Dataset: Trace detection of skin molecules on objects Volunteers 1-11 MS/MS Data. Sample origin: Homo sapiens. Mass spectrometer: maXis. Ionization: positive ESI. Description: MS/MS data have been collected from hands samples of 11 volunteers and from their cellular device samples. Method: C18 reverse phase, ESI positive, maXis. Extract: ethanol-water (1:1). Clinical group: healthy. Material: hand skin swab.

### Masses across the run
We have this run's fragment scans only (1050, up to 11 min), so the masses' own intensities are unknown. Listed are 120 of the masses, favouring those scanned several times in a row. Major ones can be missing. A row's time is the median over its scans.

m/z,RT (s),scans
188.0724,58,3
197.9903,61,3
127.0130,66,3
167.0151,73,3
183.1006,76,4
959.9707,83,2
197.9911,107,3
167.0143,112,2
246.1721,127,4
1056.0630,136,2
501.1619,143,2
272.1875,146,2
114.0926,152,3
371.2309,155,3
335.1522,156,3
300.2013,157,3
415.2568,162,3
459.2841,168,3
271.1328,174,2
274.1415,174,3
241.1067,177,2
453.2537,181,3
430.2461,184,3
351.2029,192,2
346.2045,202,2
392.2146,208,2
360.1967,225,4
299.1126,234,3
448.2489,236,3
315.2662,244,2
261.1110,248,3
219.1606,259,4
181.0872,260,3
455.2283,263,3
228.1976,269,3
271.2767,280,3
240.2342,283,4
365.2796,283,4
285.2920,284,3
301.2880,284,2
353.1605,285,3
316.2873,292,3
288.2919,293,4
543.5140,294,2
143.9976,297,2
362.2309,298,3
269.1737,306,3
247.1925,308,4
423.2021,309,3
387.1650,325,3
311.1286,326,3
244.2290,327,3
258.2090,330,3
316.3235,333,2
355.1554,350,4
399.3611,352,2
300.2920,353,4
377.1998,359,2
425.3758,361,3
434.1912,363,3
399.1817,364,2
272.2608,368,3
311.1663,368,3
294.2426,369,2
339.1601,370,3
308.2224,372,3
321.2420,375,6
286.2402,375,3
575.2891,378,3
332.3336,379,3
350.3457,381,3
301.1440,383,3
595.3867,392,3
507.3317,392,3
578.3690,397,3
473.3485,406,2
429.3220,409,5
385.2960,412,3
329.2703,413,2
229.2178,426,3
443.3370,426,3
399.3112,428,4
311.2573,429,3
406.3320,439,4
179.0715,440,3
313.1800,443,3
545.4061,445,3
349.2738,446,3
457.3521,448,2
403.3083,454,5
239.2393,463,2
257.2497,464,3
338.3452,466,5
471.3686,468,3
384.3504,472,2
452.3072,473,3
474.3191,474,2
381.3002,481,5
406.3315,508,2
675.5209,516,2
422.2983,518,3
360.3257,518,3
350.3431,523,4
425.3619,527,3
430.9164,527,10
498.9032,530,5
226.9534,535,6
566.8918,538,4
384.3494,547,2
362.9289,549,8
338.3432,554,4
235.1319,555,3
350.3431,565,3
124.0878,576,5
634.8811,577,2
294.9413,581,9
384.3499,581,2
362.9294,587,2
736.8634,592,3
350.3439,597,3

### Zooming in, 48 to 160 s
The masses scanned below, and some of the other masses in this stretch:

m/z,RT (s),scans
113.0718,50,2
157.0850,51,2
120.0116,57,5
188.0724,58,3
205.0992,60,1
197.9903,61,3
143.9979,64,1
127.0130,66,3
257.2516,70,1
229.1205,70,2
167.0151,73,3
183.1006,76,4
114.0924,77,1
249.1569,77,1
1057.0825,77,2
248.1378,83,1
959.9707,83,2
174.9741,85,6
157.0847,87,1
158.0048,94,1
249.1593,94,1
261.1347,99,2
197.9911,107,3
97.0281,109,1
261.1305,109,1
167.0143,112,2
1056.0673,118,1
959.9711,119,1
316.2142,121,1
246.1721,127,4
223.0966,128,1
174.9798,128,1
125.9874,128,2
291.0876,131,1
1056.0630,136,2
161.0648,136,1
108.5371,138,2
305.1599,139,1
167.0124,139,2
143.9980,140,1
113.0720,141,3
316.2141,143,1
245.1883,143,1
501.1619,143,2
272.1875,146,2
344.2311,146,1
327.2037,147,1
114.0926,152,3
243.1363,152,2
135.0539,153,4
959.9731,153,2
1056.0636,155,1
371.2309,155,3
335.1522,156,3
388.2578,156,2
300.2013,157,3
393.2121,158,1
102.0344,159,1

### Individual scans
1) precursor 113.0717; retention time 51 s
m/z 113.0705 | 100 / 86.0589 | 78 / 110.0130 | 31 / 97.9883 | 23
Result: The ion is C5H9N2O+. Confidence 0.99.
Assigned peaks: 86.0589: C4H8NO+ loss of HCN | 113.0705: precursor

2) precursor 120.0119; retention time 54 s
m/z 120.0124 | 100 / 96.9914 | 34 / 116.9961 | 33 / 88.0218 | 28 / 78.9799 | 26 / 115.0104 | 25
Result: Best ion formula, uncertain: C3H6NO2S+. A better scan would help confirm this.

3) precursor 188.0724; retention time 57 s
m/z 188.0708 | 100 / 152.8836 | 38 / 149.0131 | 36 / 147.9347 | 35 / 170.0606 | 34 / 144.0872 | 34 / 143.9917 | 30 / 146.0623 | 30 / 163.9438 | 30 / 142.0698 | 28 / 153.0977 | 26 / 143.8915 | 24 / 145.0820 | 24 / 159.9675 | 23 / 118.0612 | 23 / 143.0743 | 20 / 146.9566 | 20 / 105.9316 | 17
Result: Best ion formula, uncertain: C11H10NO2+. Much of the strong signal is not assigned to this ion.

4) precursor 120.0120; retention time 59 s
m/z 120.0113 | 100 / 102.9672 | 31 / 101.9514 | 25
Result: Best ion formula, uncertain: C3H6NO2S+. A better scan would help confirm this.

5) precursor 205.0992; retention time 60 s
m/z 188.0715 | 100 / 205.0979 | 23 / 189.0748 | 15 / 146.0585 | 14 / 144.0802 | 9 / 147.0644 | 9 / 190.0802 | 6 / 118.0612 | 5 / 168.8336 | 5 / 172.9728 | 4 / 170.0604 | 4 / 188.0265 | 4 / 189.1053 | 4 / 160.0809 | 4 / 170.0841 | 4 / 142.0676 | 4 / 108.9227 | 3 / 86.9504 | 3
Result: [M+H]+ of C11H12N2O2, probably Tryptophan, NC(Cc1c[nH]c2ccccc12)C(=O)O. Confidence 0.72. Likely class: Indoles and derivatives. A better scan would help confirm this.
Ranked candidates for C11H12N2O2 [M+H]+: 0.72 Tryptophan, NC(Cc1c[nH]c2ccccc12)C(=O)O | 0.28 not listed
Assigned peaks: 144.0802: C10H10N+ loss of CH3NO2 | 170.0604: C11H8NO+ loss of H2O + NH3 | 188.0715: C11H10NO2+ loss of NH3 | 205.0979: precursor

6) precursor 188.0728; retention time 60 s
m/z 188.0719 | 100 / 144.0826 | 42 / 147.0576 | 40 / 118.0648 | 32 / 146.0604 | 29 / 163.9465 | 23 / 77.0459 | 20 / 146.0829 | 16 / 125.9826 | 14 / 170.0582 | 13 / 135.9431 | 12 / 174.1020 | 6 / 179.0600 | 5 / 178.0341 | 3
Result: Comes out with scan 5, and the two masses fit one molecule, C11H12N2O2, as [M+H]+ there and [M+H-NH3]+ here. So this ion is probably C11H10NO2+.

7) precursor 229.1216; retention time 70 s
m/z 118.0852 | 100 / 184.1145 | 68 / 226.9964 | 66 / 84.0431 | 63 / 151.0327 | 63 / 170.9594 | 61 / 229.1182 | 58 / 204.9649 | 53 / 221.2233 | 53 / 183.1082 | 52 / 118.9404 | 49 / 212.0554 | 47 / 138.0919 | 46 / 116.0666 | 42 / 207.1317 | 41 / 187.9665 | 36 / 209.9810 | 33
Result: Best ion formula, uncertain: C10H17N2O4+. A better scan would help confirm this. Much of the strong signal is not assigned to this ion.

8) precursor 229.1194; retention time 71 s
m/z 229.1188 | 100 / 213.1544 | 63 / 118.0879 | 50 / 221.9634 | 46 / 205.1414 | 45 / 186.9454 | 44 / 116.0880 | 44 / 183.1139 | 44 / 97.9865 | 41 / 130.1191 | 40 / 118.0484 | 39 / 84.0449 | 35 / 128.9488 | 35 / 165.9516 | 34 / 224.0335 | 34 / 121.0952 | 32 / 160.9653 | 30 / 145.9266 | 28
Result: Best ion formula, uncertain: C10H17N2O4+. A better scan would help confirm this. Much of the strong signal is not assigned to this ion.

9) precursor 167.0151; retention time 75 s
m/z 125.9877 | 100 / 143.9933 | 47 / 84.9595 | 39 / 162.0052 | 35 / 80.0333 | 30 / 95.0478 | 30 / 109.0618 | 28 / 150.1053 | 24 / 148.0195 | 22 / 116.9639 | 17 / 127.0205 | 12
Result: Probably not a sample metabolite as such: calcium adduct ion, CaC5H7N2O2+. A better scan would help confirm this. Confidence 0.73.

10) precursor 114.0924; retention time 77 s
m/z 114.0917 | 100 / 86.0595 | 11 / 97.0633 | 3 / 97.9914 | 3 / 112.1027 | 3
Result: Ion C6H12NO+, likely [M+H]+ of C6H11NO; structure open. Confidence 0.95.
Ranked candidates for C6H11NO [M+H]+: 0.21 1-Ethyl-2-pyrrolidinone, CCN1CCCC1=O | 0.03 ethyl 2-methylprop-2-enimidate, C=C(C)C(=N)OCC | 0.76 not listed
Assigned peaks: 86.0595: C4H8NO+ loss of C2H4 | 114.0917: precursor

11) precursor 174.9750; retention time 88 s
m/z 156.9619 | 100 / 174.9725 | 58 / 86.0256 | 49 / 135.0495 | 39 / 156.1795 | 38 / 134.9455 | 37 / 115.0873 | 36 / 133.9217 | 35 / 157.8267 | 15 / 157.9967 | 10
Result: Mass differences fit H2O to 156.9619. No formula scored well. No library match.

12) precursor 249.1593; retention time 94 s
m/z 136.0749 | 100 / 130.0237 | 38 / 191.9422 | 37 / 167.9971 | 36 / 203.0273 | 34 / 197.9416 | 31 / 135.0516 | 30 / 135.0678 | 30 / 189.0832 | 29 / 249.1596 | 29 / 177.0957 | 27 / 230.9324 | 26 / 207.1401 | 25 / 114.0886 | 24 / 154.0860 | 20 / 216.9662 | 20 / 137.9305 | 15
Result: Best ion formula, uncertain: C12H22N2NaO2+. A better scan would help confirm this. Much of the strong signal is not assigned to this ion.

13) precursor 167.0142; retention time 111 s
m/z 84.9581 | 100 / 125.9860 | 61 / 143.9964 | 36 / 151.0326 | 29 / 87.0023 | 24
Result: Likely inorganic or metal-containing ion. A better scan would help confirm this. Confidence 0.78.

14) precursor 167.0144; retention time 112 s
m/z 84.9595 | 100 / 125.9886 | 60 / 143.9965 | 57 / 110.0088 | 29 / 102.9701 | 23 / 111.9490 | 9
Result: Likely inorganic or metal-containing ion. Confidence 0.80.

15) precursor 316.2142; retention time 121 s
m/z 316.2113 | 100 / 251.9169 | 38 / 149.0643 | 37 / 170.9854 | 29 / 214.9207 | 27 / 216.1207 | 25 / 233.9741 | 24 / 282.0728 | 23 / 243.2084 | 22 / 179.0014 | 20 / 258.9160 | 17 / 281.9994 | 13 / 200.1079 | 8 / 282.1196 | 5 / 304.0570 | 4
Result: Best ion formula, uncertain: C16H30NO5+. A better scan would help confirm this. Much of the strong signal is not assigned to this ion.

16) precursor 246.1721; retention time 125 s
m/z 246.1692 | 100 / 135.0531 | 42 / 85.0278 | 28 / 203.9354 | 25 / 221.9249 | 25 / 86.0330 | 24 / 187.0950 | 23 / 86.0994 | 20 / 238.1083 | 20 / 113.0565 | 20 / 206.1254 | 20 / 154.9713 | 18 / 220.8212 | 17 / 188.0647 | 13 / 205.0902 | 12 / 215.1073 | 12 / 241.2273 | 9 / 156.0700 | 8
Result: Best ion formula, uncertain: C12H24NO4+.

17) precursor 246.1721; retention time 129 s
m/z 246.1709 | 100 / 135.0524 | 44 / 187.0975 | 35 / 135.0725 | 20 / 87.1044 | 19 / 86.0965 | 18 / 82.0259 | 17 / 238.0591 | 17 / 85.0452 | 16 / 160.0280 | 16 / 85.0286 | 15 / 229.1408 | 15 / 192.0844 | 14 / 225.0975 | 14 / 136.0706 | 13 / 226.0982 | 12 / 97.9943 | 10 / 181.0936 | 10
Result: Best ion formula, uncertain: C12H24NO4+.

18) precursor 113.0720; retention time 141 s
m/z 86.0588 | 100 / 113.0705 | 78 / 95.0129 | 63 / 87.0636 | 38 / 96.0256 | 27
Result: Best ion formula, uncertain: C5H9N2O+. A better scan would help confirm this.

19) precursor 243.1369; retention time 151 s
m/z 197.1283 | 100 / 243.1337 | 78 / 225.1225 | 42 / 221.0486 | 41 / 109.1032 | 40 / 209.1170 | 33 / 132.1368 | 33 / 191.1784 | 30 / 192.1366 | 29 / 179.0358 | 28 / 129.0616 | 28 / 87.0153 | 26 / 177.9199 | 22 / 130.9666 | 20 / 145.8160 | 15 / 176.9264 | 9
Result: Best ion formula, uncertain: C11H19N2O4+. Much of the strong signal is not assigned to this ion.

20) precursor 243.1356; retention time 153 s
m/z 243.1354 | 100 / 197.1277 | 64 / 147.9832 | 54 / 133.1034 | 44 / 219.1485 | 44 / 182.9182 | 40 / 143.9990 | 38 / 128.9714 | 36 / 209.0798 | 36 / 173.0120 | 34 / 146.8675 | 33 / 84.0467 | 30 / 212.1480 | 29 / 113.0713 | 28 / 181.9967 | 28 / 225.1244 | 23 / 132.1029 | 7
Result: Ion C11H19N2O4+, likely [M+H]+ of C11H18N2O4; structure open. Much of the strong signal is not assigned to this ion.

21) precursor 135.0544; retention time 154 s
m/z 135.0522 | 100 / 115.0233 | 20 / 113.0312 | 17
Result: Best ion formula, uncertain: C5H8N2NaO+. Another ion of the same compound would help confirm this.

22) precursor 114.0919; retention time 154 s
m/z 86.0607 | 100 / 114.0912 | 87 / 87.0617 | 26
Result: Ion C6H12NO+, likely [M+H]+ of C6H11NO; structure open. A better scan would help confirm this. Confidence 0.88.
Ranked candidates for C6H11NO [M+H]+: 0.25 1-Ethyl-2-pyrrolidinone, CCN1CCCC1=O | 0.75 not listed
Assigned peaks: 86.0607: C4H8NO+ loss of C2H4 | 114.0912: precursor

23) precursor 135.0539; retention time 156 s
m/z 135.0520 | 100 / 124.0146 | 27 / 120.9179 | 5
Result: Best ion formula, uncertain: C5H8N2NaO+. Another ion of the same compound would help confirm this.

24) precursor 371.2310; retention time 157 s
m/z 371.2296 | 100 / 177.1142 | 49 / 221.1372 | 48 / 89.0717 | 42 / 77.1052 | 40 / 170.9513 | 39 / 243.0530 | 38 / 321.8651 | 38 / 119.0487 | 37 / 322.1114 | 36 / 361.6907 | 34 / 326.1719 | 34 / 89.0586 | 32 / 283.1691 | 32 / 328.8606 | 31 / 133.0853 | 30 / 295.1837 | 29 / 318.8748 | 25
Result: The ion is C16H35O9+. A better scan would help confirm this. Much of the strong signal is not assigned to this ion.

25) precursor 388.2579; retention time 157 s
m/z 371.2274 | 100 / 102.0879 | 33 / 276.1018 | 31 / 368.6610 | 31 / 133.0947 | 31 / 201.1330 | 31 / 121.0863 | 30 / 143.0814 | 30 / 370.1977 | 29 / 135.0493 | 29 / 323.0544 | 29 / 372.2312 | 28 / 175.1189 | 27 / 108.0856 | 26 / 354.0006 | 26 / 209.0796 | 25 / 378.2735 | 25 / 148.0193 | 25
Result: Mass differences fit NH3 to 371.2274. No formula scored well. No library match.

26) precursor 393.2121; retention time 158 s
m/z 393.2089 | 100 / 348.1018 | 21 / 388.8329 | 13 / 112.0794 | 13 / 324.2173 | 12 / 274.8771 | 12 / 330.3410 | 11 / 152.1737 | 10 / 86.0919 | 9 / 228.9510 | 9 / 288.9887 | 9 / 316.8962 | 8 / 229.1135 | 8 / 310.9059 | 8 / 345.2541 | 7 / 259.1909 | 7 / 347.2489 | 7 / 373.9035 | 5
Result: Best ion formula, uncertain: C16H34NaO9+. Another ion of the same compound would help confirm this.

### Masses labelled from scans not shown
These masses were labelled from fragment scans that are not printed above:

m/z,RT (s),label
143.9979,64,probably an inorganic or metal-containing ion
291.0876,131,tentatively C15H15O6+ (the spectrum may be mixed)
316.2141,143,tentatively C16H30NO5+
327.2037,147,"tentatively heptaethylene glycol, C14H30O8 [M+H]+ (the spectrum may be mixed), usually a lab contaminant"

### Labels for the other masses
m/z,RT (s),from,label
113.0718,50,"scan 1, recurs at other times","C5H9N2O+ (perhaps background, or a peak's tail)"
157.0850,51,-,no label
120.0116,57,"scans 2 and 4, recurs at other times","tentatively C3H6NO2S+ (perhaps background, or a peak's tail)"
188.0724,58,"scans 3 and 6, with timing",probably [M+H-NH3]+ of the molecule that gives 205.0992 (likely Tryptophan)
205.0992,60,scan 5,"likely Tryptophan, C11H12N2O2 [M+H]+"
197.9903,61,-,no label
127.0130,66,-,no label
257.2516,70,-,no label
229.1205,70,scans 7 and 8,tentatively C10H17N2O4+ (the spectrum may be mixed)
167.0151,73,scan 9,probably a calcium adduct ion
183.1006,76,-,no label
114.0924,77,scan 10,probably C6H11NO [M+H]+
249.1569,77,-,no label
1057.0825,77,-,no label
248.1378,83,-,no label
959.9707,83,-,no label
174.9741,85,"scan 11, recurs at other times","no label (perhaps background, or a peak's tail)"
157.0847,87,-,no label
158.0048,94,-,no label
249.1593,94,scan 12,tentatively C12H22N2NaO2+ (the spectrum may be mixed)
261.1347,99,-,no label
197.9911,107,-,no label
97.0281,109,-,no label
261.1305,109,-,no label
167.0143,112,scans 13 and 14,probably an inorganic or metal-containing ion
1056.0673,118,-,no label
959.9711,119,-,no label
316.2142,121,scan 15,tentatively C16H30NO5+ (the spectrum may be mixed)
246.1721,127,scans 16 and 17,tentatively C12H24NO4+
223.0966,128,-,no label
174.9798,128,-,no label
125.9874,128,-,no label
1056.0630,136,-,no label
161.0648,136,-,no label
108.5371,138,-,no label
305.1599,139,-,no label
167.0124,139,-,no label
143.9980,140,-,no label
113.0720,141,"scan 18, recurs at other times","tentatively C5H9N2O+ (perhaps background, or a peak's tail)"
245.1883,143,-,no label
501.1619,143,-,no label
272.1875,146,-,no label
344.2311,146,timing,"probably [M+NH4]+ of the molecule that gives 327.2037 (tentatively heptaethylene glycol), usually a lab contaminant"
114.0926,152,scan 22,probably C6H11NO [M+H]+
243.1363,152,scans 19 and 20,probably C11H18N2O4 [M+H]+ (the spectrum may be mixed)
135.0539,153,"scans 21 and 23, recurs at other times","tentatively C5H8N2NaO+ (perhaps background, or a peak's tail)"
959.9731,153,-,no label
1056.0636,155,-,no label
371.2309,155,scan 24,"probably C16H35O9+ (the spectrum may be mixed), in a PEG-type series, so probably a contaminant"
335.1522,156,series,"likely an ethoxylated polymer, one of a series with steps of C2H4O"
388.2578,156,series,"likely an ethoxylated polymer, one of a series with steps of C2H4O"
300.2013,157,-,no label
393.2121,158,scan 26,tentatively C16H34NaO9+
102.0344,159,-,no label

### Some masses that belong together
- At 60 s, 2 masses probably come from one molecule, likely Tryptophan (C11H12N2O2): 205.0992 [M+H]+ and 188.0724 [M+H-NH3]+.
- At 147 s, 2 masses probably come from one molecule, tentatively heptaethylene glycol (C14H30O8), usually a lab contaminant: 327.2037 [M+H]+ and 344.2311 [M+NH4]+.